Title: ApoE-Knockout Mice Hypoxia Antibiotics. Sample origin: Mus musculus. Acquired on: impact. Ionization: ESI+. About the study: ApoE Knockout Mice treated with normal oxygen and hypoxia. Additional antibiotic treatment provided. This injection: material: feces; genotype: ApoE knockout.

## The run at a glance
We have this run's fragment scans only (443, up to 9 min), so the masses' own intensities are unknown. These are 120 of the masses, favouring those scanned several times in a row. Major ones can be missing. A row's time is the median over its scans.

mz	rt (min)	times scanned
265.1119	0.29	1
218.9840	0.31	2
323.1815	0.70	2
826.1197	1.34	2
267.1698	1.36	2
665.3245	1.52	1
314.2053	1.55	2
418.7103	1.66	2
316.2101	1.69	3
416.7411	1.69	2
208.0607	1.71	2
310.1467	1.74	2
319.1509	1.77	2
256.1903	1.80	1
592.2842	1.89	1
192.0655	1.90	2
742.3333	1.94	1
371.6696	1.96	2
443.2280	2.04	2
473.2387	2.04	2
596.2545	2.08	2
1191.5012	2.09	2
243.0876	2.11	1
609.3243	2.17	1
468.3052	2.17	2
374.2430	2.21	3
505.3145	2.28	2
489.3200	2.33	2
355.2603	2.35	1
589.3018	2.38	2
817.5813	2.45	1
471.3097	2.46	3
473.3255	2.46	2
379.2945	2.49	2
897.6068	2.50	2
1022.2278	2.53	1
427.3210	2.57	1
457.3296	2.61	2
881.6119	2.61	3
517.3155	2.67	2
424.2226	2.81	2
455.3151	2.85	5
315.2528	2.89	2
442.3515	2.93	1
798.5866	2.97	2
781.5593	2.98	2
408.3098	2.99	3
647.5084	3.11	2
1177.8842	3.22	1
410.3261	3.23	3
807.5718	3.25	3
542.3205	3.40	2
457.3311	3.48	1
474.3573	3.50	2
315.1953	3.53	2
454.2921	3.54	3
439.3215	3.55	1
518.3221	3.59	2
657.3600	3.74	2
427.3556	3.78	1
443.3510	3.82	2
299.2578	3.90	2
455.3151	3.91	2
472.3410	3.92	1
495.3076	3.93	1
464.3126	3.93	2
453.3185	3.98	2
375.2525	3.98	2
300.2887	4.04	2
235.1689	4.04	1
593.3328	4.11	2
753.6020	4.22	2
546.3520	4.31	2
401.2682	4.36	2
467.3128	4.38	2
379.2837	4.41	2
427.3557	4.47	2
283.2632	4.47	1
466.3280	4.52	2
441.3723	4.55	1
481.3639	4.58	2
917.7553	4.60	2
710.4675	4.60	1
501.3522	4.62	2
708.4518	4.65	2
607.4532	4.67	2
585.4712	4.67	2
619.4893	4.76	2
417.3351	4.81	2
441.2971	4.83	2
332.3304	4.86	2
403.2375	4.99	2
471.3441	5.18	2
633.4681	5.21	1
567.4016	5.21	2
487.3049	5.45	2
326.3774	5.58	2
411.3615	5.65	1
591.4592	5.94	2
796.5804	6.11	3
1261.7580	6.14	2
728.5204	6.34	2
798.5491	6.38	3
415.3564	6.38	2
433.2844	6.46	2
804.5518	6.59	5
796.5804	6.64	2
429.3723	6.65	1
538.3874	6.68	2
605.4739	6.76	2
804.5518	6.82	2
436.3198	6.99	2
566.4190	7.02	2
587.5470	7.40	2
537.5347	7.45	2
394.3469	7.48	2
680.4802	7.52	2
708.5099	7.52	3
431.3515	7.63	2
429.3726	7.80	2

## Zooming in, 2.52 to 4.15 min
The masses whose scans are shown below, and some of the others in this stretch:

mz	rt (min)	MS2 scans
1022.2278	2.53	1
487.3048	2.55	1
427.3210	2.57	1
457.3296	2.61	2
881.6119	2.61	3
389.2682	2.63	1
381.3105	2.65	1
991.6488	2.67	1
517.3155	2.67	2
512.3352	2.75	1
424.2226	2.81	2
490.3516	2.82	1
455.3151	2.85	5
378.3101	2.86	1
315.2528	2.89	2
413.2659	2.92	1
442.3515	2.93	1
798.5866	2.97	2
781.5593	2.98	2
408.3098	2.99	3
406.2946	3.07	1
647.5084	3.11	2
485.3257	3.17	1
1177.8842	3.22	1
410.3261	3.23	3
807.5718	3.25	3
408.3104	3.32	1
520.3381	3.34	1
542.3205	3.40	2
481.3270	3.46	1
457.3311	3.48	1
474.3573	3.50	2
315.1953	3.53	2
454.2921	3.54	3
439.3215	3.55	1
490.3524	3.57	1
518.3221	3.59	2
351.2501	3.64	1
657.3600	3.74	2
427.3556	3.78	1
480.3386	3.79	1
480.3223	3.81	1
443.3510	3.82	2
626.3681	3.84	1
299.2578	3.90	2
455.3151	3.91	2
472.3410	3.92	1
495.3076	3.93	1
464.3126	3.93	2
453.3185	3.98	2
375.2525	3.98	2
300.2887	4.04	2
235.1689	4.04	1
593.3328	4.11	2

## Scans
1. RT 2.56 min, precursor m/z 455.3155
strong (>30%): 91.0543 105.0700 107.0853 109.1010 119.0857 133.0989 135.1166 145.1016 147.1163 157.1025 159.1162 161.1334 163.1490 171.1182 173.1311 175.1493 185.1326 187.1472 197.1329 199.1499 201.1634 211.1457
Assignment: Composition C29H43O4+; not identified further. Confidence 1.00.
Fragment ions:
91.0543 C7H7+
105.0700 C8H9+
107.0853 C8H11+
109.1010 C8H13+
119.0857 C9H11+
135.1166 C10H15+
145.1016 C11H13+
147.1163 C11H15+
159.1162 C12H15+
185.1326 C14H17+
187.1472 C14H19+
197.1329 C15H17+
201.1634 C15H21+

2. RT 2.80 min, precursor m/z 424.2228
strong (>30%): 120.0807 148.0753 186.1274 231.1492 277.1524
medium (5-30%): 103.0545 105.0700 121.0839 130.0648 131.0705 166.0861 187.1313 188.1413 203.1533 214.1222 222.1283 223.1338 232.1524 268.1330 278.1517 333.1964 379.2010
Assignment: Likely formula C24H29N3O4 ([M+H]+, ion C24H30N3O4+). Confidence 0.76. Likely class: Carboxylic acids and derivatives.
Fragment ions:
103.0545 C8H7+
105.0700 C8H9+
120.0807 C8H10N+
130.0648 C9H8N+
148.0753 C9H10NO+
166.0861 C9H12NO2+
186.1274 C13H16N+
203.1533 C13H19N2+
214.1222 C14H16NO+
222.1283 C16H16N+
231.1492 C14H19N2O+ loss of C10H11NO3
268.1330 C17H18NO2+ loss of C7H12N2O2
333.1964 C22H25N2O+ loss of C2H5NO3
379.2010 C23H27N2O3+ loss of CH3NO

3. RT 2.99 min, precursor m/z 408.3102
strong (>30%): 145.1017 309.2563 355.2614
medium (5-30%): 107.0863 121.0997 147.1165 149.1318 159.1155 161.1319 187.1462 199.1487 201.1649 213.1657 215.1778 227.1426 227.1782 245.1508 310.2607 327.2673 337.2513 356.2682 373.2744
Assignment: [M+NH4]+ of C24H38O4; best candidate, uncertain: 12-Ketolithocholic acid, CC(CCC(=O)O)C1CCC2C3CCC4CC(O)CCC4(C)C3CC(=O)C12C. Confidence 0.55. Likely class: Steroids and steroid derivatives.
Ranked candidates for C24H38O4 [M+NH4]+:
0.55 12-Ketolithocholic acid, CC(CCC(=O)O)C1CCC2C3CCC4CC(O)CCC4(C)C3CC(=O)C12C
0.07 7beta-Hydroxy-12-oxo-5beta-cholan-24-oic Acid, CC(CCC(=O)O)C1CCC2C3C(O)CC4CCCCC4(C)C3CC(=O)C12C
0.06 3a,7k-chenodeoxy-cholic-acid, CC(CCC(=O)O)C1CCC2C3C(=O)CC4CC(O)CCC4(C)C3CCC12C
0.32 something else
Fragment ions:
107.0863 C8H11+
145.1017 C11H13+
147.1165 C11H15+
149.1318 C11H17+
161.1319 C12H17+
199.1487 C15H19+
309.2563 C23H33+
327.2673 C23H35O+
337.2513 C24H33O+
355.2614 C24H35O2+ loss of 2 H2O + NH3
373.2744 C24H37O3+ loss of H2O + NH3

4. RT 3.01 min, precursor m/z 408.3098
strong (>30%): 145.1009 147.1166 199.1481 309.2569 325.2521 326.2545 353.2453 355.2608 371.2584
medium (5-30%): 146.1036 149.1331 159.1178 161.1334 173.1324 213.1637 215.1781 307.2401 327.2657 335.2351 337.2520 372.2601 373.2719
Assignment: Likely 12-Ketolithocholic acid, CC(CCC(=O)O)C1CCC2C3CCC4CC(O)CCC4(C)C3CC(=O)C12C or a close isomer (C24H38O4, [M+NH4]+). Confidence 0.87. Likely class: Steroids and steroid derivatives.
Ranked candidates for C24H38O4 [M+NH4]+:
0.40 12-Ketolithocholic acid, CC(CCC(=O)O)C1CCC2C3CCC4CC(O)CCC4(C)C3CC(=O)C12C
0.08 7alpha-hydroxy-3-oxo-5beta-cholan-24-oate, CC(CCC(=O)O)C1CCC2C3C(O)CC4CC(=O)CCC4(C)C3CCC12C
0.05 7beta-Hydroxy-12-oxo-5beta-cholan-24-oic Acid, CC(CCC(=O)O)C1CCC2C3C(O)CC4CCCCC4(C)C3CC(=O)C12C
0.03 CC(CCC(=O)O)C1CCC2C3CC(=O)C4CC(O)CCC4(C)C3CCC12C
0.44 something else
Fragment ions:
145.1009 C11H13+
147.1166 C11H15+
149.1331 C11H17+
173.1324 C13H17+
199.1481 C15H19+
213.1637 C16H21+
215.1781 C16H23+ loss of C8H19NO4
307.2401 C23H31+
309.2569 C23H33+
325.2521 C23H33O+
337.2520 C24H33O+
355.2608 C24H35O2+ loss of 2 H2O + NH3
373.2719 C24H37O3+ loss of H2O + NH3

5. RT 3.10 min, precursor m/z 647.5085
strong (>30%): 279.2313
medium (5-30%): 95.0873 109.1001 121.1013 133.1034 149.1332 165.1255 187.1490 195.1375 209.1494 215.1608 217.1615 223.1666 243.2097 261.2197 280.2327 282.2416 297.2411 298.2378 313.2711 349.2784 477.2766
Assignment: Ion formula probably C36H71O9+. Confidence 0.80.
Ranked candidates for C36H70O9 [M+H]+:
0.16 O=C(O)CCCCCCCC(O)C(O)CCCCCCCCOC(=O)CCCCCCCC(O)C(O)CCCCCCCCO
0.84 something else
Fragment ions:
109.1001 C8H13+
121.1013 C9H13+
149.1332 C11H17+
195.1375 C12H19O2+
243.2097 C18H27+
261.2197 C18H29O+
279.2313 C18H31O2+
297.2411 C18H33O3+

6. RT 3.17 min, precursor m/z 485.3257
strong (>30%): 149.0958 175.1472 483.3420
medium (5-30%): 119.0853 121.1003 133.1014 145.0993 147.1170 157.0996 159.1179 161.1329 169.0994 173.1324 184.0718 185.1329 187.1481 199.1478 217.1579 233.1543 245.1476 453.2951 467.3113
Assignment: Composition C30H45O5+; not identified further.

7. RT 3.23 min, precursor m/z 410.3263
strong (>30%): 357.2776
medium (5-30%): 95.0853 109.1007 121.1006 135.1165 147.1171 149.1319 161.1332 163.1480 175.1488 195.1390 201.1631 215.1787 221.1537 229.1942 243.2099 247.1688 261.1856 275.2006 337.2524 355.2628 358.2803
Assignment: Likely Deoxycholic acid, CC(CCC(=O)O)C1CCC2C3CCC4CC(O)CCC4(C)C3CC(O)C12C or a close isomer (C24H40O4, [M+NH4]+). Confidence 0.83. Likely class: Steroids and steroid derivatives.
Ranked candidates for C24H40O4 [M+NH4]+:
0.40 Deoxycholic acid, CC(CCC(=O)O)C1CCC2C3CCC4CC(O)CCC4(C)C3CC(O)C12C
0.08 Hyodeoxycholic acid, CC(CCC(=O)O)C1CCC2C3CC(O)C4CC(O)CCC4(C)C3CCC12C
0.08 ChenoDeoxyCholic acid, CC(CCC(=O)O)C1CCC2C3C(O)CC4CC(O)CCC4(C)C3CCC12C
0.04 CC(CCC(=O)O)C1CCC2C3CCC4CC(O)CCC4(C)C3C(O)CC12C
0.04 11beta,12beta-Dihydroxy-5beta-cholan-24-oic Acid, CC(CCC(=O)O)C1CCC2C3CCC4CCCCC4(C)C3C(O)C(O)C12C
0.36 something else
Fragment ions:
95.0853 C7H11+
109.1007 C8H13+
121.1006 C9H13+
135.1165 C10H15+
147.1171 C11H15+
149.1319 C11H17+
161.1332 C12H17+
163.1480 C12H19+
175.1488 C13H19+
201.1631 C15H21+
215.1787 C16H23+
221.1537 C14H21O2+ loss of C10H23NO2
357.2776 C24H37O2+ loss of 2 H2O + NH3

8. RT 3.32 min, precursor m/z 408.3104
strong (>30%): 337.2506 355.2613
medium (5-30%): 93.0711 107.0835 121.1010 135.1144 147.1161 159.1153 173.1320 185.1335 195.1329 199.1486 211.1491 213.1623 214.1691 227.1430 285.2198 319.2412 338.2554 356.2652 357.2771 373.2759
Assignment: Composition C24H42NO4+; not identified further. A better scan would help confirm this.

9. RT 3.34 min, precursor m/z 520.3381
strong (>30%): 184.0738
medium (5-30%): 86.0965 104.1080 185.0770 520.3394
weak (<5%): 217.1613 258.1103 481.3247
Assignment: Lipid: LPC 18:2 (C26H50NO7P, [M+H]+).
Fragment ions:
86.0965 C5H12N+
184.0738 C5H15NO4P+
520.3394 C26H51NO7P+ (precursor)

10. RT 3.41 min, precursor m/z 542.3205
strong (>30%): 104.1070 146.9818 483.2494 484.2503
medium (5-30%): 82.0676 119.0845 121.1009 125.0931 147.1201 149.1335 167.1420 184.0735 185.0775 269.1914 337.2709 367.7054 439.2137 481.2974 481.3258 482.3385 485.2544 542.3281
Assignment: Appears at about the same time as scan 9, and together they fit one molecule, C26H50NO7P, as [M+H]+ there and [M+Na]+ here. Tentatively the lipid LPC 18:2 (C26H50NO7P, [M+Na]+). Confidence 0.61.
Fragment ions:
104.1070 C5H14NO+
119.0845 C9H11+
121.1009 C9H13+
125.0931 C6H14NaO+
146.9818 C2H5NaO4P+
167.1420 C11H19O+
337.2709 C19H38NaO3+
483.2494 C23H41NaO7P+ loss of C3H9N

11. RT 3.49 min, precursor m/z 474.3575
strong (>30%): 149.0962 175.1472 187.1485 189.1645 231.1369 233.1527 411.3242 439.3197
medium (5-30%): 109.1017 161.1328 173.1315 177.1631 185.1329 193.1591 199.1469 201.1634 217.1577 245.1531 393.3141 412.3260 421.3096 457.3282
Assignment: Composition C29H48NO4+; not identified further. Confidence 1.00.
Fragment ions:
109.1017 C8H13+
149.0962 C10H13O+
161.1328 C12H17+
173.1315 C13H17+
175.1472 C13H19+
177.1631 C13H21+
185.1329 C14H17+
187.1485 C14H19+
189.1645 C14H21+
193.1591 C13H21O+
199.1469 C15H19+
201.1634 C15H21+
217.1577 C15H21O+
231.1369 C15H19O2+
233.1527 C15H21O2+
245.1531 C16H21O2+
393.3141 C28H41O+
411.3242 C28H43O2+ loss of CH5NO2
421.3096 C29H41O2+ loss of 2 H2O + NH3
439.3197 C29H43O3+ loss of H2O + NH3
457.3282 C29H45O4+ loss of NH3

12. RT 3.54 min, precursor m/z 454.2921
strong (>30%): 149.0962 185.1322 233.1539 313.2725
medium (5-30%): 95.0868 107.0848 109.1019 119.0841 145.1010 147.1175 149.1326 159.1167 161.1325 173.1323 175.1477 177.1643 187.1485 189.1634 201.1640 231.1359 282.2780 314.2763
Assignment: [M+H]+ of LPE 16:0, C21H44NO7P (rule-based lipid annotation).
Fragment ions:
107.0848 C8H11+
109.1019 C8H13+
145.1010 C11H13+
147.1175 C11H15+
149.0962 C10H13O+
149.1326 C11H17+
159.1167 C12H15+
161.1325 C12H17+
173.1323 C13H17+
175.1477 C13H19+
177.1643 C13H21+
185.1322 C14H17+
187.1485 C14H19+
189.1634 C14H21+
201.1640 C15H21+
233.1539 C15H21O2+
282.2780 C18H36NO+ loss of C3H9O6P
313.2725 C19H37O3+ loss of C2H8NO4P

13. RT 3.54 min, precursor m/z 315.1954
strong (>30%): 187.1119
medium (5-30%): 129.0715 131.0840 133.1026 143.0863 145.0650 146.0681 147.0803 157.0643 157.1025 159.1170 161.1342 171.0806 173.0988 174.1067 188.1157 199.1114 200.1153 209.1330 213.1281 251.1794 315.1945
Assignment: Tentative: 1,4a-dimethyl-9-oxo-7-propan-2-yl-3,4,10,10a-tetrahydro-2H-phenanthrene-1-carboxylic acid (C20H26O3, [M+H]+), CC(C)c1ccc2c(c1)C(=O)CC1C(C)(C(=O)O)CCCC21C, or a close isomer. Compound class: Lipids and lipid-like molecules > Prenol lipids.
Fragment ions:
143.0863 C11H11+ loss of C9H16O3
145.0650 C10H9O+ loss of C10H18O2
147.0803 C10H11O+ loss of C10H16O2
157.0643 C11H9O+ loss of C9H18O2
159.1170 C12H15+ loss of C8H12O3
171.0806 C12H11O+ loss of C8H16O2
187.1119 C13H15O+ loss of C7H12O2
199.1114 C14H15O+ loss of C6H12O2
209.1330 C16H17+ loss of C4H10O3
213.1281 C15H17O+ loss of C5H10O2
251.1794 C19H23+ loss of CH2O2 + H2O
315.1945 C20H27O3+ (precursor)

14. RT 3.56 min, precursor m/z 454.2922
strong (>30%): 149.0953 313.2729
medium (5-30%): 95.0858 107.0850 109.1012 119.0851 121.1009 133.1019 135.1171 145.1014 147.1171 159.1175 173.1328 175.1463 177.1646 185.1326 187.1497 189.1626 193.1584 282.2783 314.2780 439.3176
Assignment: LPE 16:0, C21H44NO7P, [M+H]+; lysophosphatidylethanolamine by its class-specific fragments. The spectrum gives chain length, not branching or attachment site.
Fragment ions:
95.0858 C7H11+
107.0850 C8H11+
109.1012 C8H13+
119.0851 C9H11+
121.1009 C9H13+
133.1019 C10H13+
135.1171 C10H15+
145.1014 C11H13+
147.1171 C11H15+
149.0953 C10H13O+
159.1175 C12H15+
173.1328 C13H17+
185.1326 C14H17+
189.1626 C14H21+
193.1584 C13H21O+
282.2783 C18H36NO+ loss of C3H9O6P
313.2729 C19H37O3+ loss of C2H8NO4P

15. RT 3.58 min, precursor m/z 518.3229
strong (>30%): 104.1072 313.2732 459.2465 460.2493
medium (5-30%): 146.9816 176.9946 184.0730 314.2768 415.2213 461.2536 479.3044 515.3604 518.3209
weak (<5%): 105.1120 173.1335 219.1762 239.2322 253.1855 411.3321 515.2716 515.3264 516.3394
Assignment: [M+Na]+ of LPC 16:0, C24H50NO7P. Confidence 0.93.
Fragment ions:
104.1072 C5H14NO+
146.9816 C2H5NaO4P+
313.2732 C19H37O3+
415.2213 C19H37NaO6P+ loss of C5H13NO
459.2465 C21H41NaO7P+ loss of C3H9N
518.3209 C24H50NNaO7P+ (precursor)

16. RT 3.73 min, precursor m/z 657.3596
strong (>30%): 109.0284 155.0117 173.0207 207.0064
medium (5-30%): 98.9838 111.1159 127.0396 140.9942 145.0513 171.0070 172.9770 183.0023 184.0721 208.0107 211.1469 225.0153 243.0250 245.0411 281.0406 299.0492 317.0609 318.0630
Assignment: By mass alone: 127.0396 C6H7O3+, 111.1159 C8H15+, 109.0284 C6H5O2+.

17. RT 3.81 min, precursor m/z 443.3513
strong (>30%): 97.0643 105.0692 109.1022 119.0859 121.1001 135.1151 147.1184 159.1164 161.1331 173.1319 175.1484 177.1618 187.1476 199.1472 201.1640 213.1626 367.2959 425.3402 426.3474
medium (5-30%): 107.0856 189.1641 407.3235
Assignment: Likely formula C29H46O3 ([M+H]+, ion C29H47O3+). Confidence 0.80.
Fragment ions:
97.0643 C6H9O+
105.0692 C8H9+
107.0856 C8H11+
119.0859 C9H11+
121.1001 C9H13+
159.1164 C12H15+
161.1331 C12H17+
173.1319 C13H17+
175.1484 C13H19+
187.1476 C14H19+
189.1641 C14H21+
199.1472 C15H19+
201.1640 C15H21+
213.1626 C16H21+
425.3402 C29H45O2+ loss of H2O
426.3474 C29H46O2+•

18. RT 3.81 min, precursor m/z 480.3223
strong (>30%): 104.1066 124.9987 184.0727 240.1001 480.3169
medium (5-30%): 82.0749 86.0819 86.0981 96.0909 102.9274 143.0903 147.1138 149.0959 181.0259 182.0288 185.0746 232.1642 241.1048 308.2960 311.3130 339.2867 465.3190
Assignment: By mass alone: 104.1066 C5H14NO+. Often a marker: 104.1066 (choline); isomers are possible.

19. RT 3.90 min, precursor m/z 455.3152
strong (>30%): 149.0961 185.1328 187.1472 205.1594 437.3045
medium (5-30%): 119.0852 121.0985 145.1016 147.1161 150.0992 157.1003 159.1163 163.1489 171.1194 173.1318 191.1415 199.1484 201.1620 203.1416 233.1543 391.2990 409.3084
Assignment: Composition C29H43O4+; not identified further. Confidence 0.97.
Fragment ions:
119.0852 C9H11+
145.1016 C11H13+
147.1161 C11H15+
149.0961 C10H13O+
157.1003 C12H13+
159.1163 C12H15+
173.1318 C13H17+
185.1328 C14H17+
187.1472 C14H19+
199.1484 C15H19+
203.1416 C14H19O+
205.1594 C14H21O+
233.1543 C15H21O2+
391.2990 C28H39O+ loss of CH2O2 + H2O
409.3084 C28H41O2+ loss of CH2O2
437.3045 C29H41O3+ loss of H2O

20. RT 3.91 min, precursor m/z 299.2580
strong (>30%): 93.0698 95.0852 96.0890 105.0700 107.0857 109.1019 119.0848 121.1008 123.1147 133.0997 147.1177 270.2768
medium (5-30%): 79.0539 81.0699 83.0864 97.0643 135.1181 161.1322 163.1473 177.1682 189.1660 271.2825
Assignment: Composition C18H35O3+; not identified further. Confidence 0.93.
Fragment ions:
79.0539 C6H7+
81.0699 C6H9+
83.0864 C6H11+
93.0698 C7H9+
95.0852 C7H11+
97.0643 C6H9O+
105.0700 C8H9+
107.0857 C8H11+
109.1019 C8H13+ loss of C10H22O3
119.0848 C9H11+
121.1008 C9H13+
161.1322 C12H17+
163.1473 C12H19+

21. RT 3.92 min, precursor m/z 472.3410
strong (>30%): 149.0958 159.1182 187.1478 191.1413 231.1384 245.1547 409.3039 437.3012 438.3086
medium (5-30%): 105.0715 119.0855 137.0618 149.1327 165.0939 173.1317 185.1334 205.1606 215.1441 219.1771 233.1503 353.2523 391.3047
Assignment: Ion formula probably C29H46NO4+.

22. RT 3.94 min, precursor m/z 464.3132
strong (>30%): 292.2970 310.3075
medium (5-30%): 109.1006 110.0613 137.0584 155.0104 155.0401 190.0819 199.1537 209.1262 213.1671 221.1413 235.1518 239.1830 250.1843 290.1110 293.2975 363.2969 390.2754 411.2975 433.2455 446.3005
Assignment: Composition C23H47NO6P+; not identified further.

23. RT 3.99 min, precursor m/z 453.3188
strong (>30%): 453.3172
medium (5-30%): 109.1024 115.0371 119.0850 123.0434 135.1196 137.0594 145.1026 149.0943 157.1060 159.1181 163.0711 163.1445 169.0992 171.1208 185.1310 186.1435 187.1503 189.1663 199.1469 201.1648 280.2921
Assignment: By mass alone: 119.0850 C9H11+.

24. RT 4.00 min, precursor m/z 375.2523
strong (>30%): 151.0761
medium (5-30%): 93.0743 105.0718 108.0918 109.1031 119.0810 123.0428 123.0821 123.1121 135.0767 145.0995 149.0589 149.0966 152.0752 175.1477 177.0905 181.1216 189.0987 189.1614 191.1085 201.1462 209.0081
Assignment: Composition C23H35O4+; not identified further. Confidence 0.90.
Fragment ions:
149.0589 C9H9O2+
149.0966 C10H13O+
151.0761 C9H11O2+
175.1477 C13H19+
177.0905 C11H13O2+ loss of C12H22O2
181.1216 C11H17O2+ loss of C12H18O2

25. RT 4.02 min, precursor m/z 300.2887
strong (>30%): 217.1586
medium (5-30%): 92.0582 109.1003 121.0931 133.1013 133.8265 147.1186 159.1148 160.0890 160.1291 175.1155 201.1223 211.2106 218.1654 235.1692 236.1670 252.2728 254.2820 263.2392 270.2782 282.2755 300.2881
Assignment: Ion formula probably C18H38NO2+. Some main peaks are unassigned, so the spectrum may be mixed.

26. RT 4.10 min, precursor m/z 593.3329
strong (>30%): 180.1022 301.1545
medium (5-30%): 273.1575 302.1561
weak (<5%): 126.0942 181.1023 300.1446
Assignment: Composition C33H45N4O6+; not identified further. Confidence 1.00. Likely class: Tetrapyrroles and derivatives.
Fragment ions:
180.1022 C10H14NO2+
301.1545 C17H21N2O3+

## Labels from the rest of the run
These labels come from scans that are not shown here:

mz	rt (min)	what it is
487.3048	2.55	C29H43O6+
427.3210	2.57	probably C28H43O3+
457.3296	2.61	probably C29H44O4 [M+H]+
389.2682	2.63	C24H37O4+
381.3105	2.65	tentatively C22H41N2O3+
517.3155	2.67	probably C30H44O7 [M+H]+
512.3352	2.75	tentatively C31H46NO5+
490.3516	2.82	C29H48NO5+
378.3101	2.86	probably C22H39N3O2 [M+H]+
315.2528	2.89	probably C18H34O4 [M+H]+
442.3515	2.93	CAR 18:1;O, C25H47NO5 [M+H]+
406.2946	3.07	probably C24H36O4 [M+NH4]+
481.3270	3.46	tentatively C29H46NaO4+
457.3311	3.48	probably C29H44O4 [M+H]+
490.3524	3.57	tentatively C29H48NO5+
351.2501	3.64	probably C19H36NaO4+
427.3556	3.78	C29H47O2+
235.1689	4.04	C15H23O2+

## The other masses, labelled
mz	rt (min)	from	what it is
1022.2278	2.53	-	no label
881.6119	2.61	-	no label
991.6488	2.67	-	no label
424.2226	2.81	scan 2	probably C24H29N3O4 [M+H]+
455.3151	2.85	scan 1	C29H43O4+
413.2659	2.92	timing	probably [M+Na]+ of the molecule that gives 408.3098 (likely 12-Ketolithocholic acid or an isomer)
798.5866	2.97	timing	probably [2M+NH4]+ of the molecule that gives 408.3098 (likely 12-Ketolithocholic acid or an isomer)
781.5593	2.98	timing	probably [2M+H]+ of the molecule that gives 408.3098 (likely 12-Ketolithocholic acid or an isomer)
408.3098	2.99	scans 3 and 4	likely 12-Ketolithocholic acid or an isomer, C24H38O4 [M+NH4]+
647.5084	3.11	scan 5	tentatively C36H71O9+
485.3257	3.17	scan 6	probably C30H45O5+
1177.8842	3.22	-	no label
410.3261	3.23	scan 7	likely Deoxycholic acid or an isomer, C24H40O4 [M+NH4]+
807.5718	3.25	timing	probably [2M+Na]+ of the molecule that gives 410.3261 (likely Deoxycholic acid or an isomer)
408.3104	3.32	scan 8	probably C24H42NO4+
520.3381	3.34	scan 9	LPC 18:2, C26H50NO7P [M+H]+
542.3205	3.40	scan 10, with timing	probably [M+Na]+ of the molecule that gives 520.3381 (LPC 18:2)
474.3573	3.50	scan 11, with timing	probably [M+NH4]+ of the molecule that gives 457.3311 (C29H44O4)
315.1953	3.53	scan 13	tentatively 1,4a-dimethyl-9-oxo-7-propan-2-yl-3,4,10,10a-tetrahydro-2H-phenanthrene-1-carboxylic acid or an isomer, C20H26O3 [M+H]+
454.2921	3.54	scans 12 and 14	LPE 16:0, C21H44NO7P [M+H]+
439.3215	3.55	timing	probably [M+H-H2O]+ of the molecule that gives 457.3311 (C29H44O4)
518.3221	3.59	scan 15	LPC 16:0, C24H50NO7P [M+Na]+
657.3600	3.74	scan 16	no label
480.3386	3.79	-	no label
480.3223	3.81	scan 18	no label
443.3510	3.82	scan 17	probably C29H46O3 [M+H]+
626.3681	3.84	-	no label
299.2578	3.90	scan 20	C18H35O3+
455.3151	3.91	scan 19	C29H43O4+
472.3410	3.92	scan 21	tentatively C29H46NO4+
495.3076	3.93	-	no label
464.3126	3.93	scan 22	probably C23H47NO6P+
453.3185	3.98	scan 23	no label
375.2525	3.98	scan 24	C23H35O4+
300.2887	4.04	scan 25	tentatively C18H38NO2+ (the spectrum may be mixed)
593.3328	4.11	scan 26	C33H45N4O6+

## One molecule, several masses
- At 2.99 min, 4 masses probably come from one molecule, likely 12-Ketolithocholic acid or an isomer (C24H38O4): 408.3098 [M+NH4]+, 413.2659 [M+Na]+, 781.5593 [2M+H]+ and 798.5866 [2M+NH4]+.
- At 3.23 min, 2 masses probably come from one molecule, likely Deoxycholic acid or an isomer (C24H40O4): 410.3261 [M+NH4]+ and 807.5718 [2M+Na]+.
- At 3.34 min, 2 masses probably come from one molecule, LPC 18:2 (C26H50NO7P): 520.3381 [M+H]+ and 542.3205 [M+Na]+.
- At 3.48 min, 3 masses probably come from one molecule, C29H44O4: 457.3311 [M+H]+, 474.3573 [M+NH4]+ and 439.3215 [M+H-H2O]+.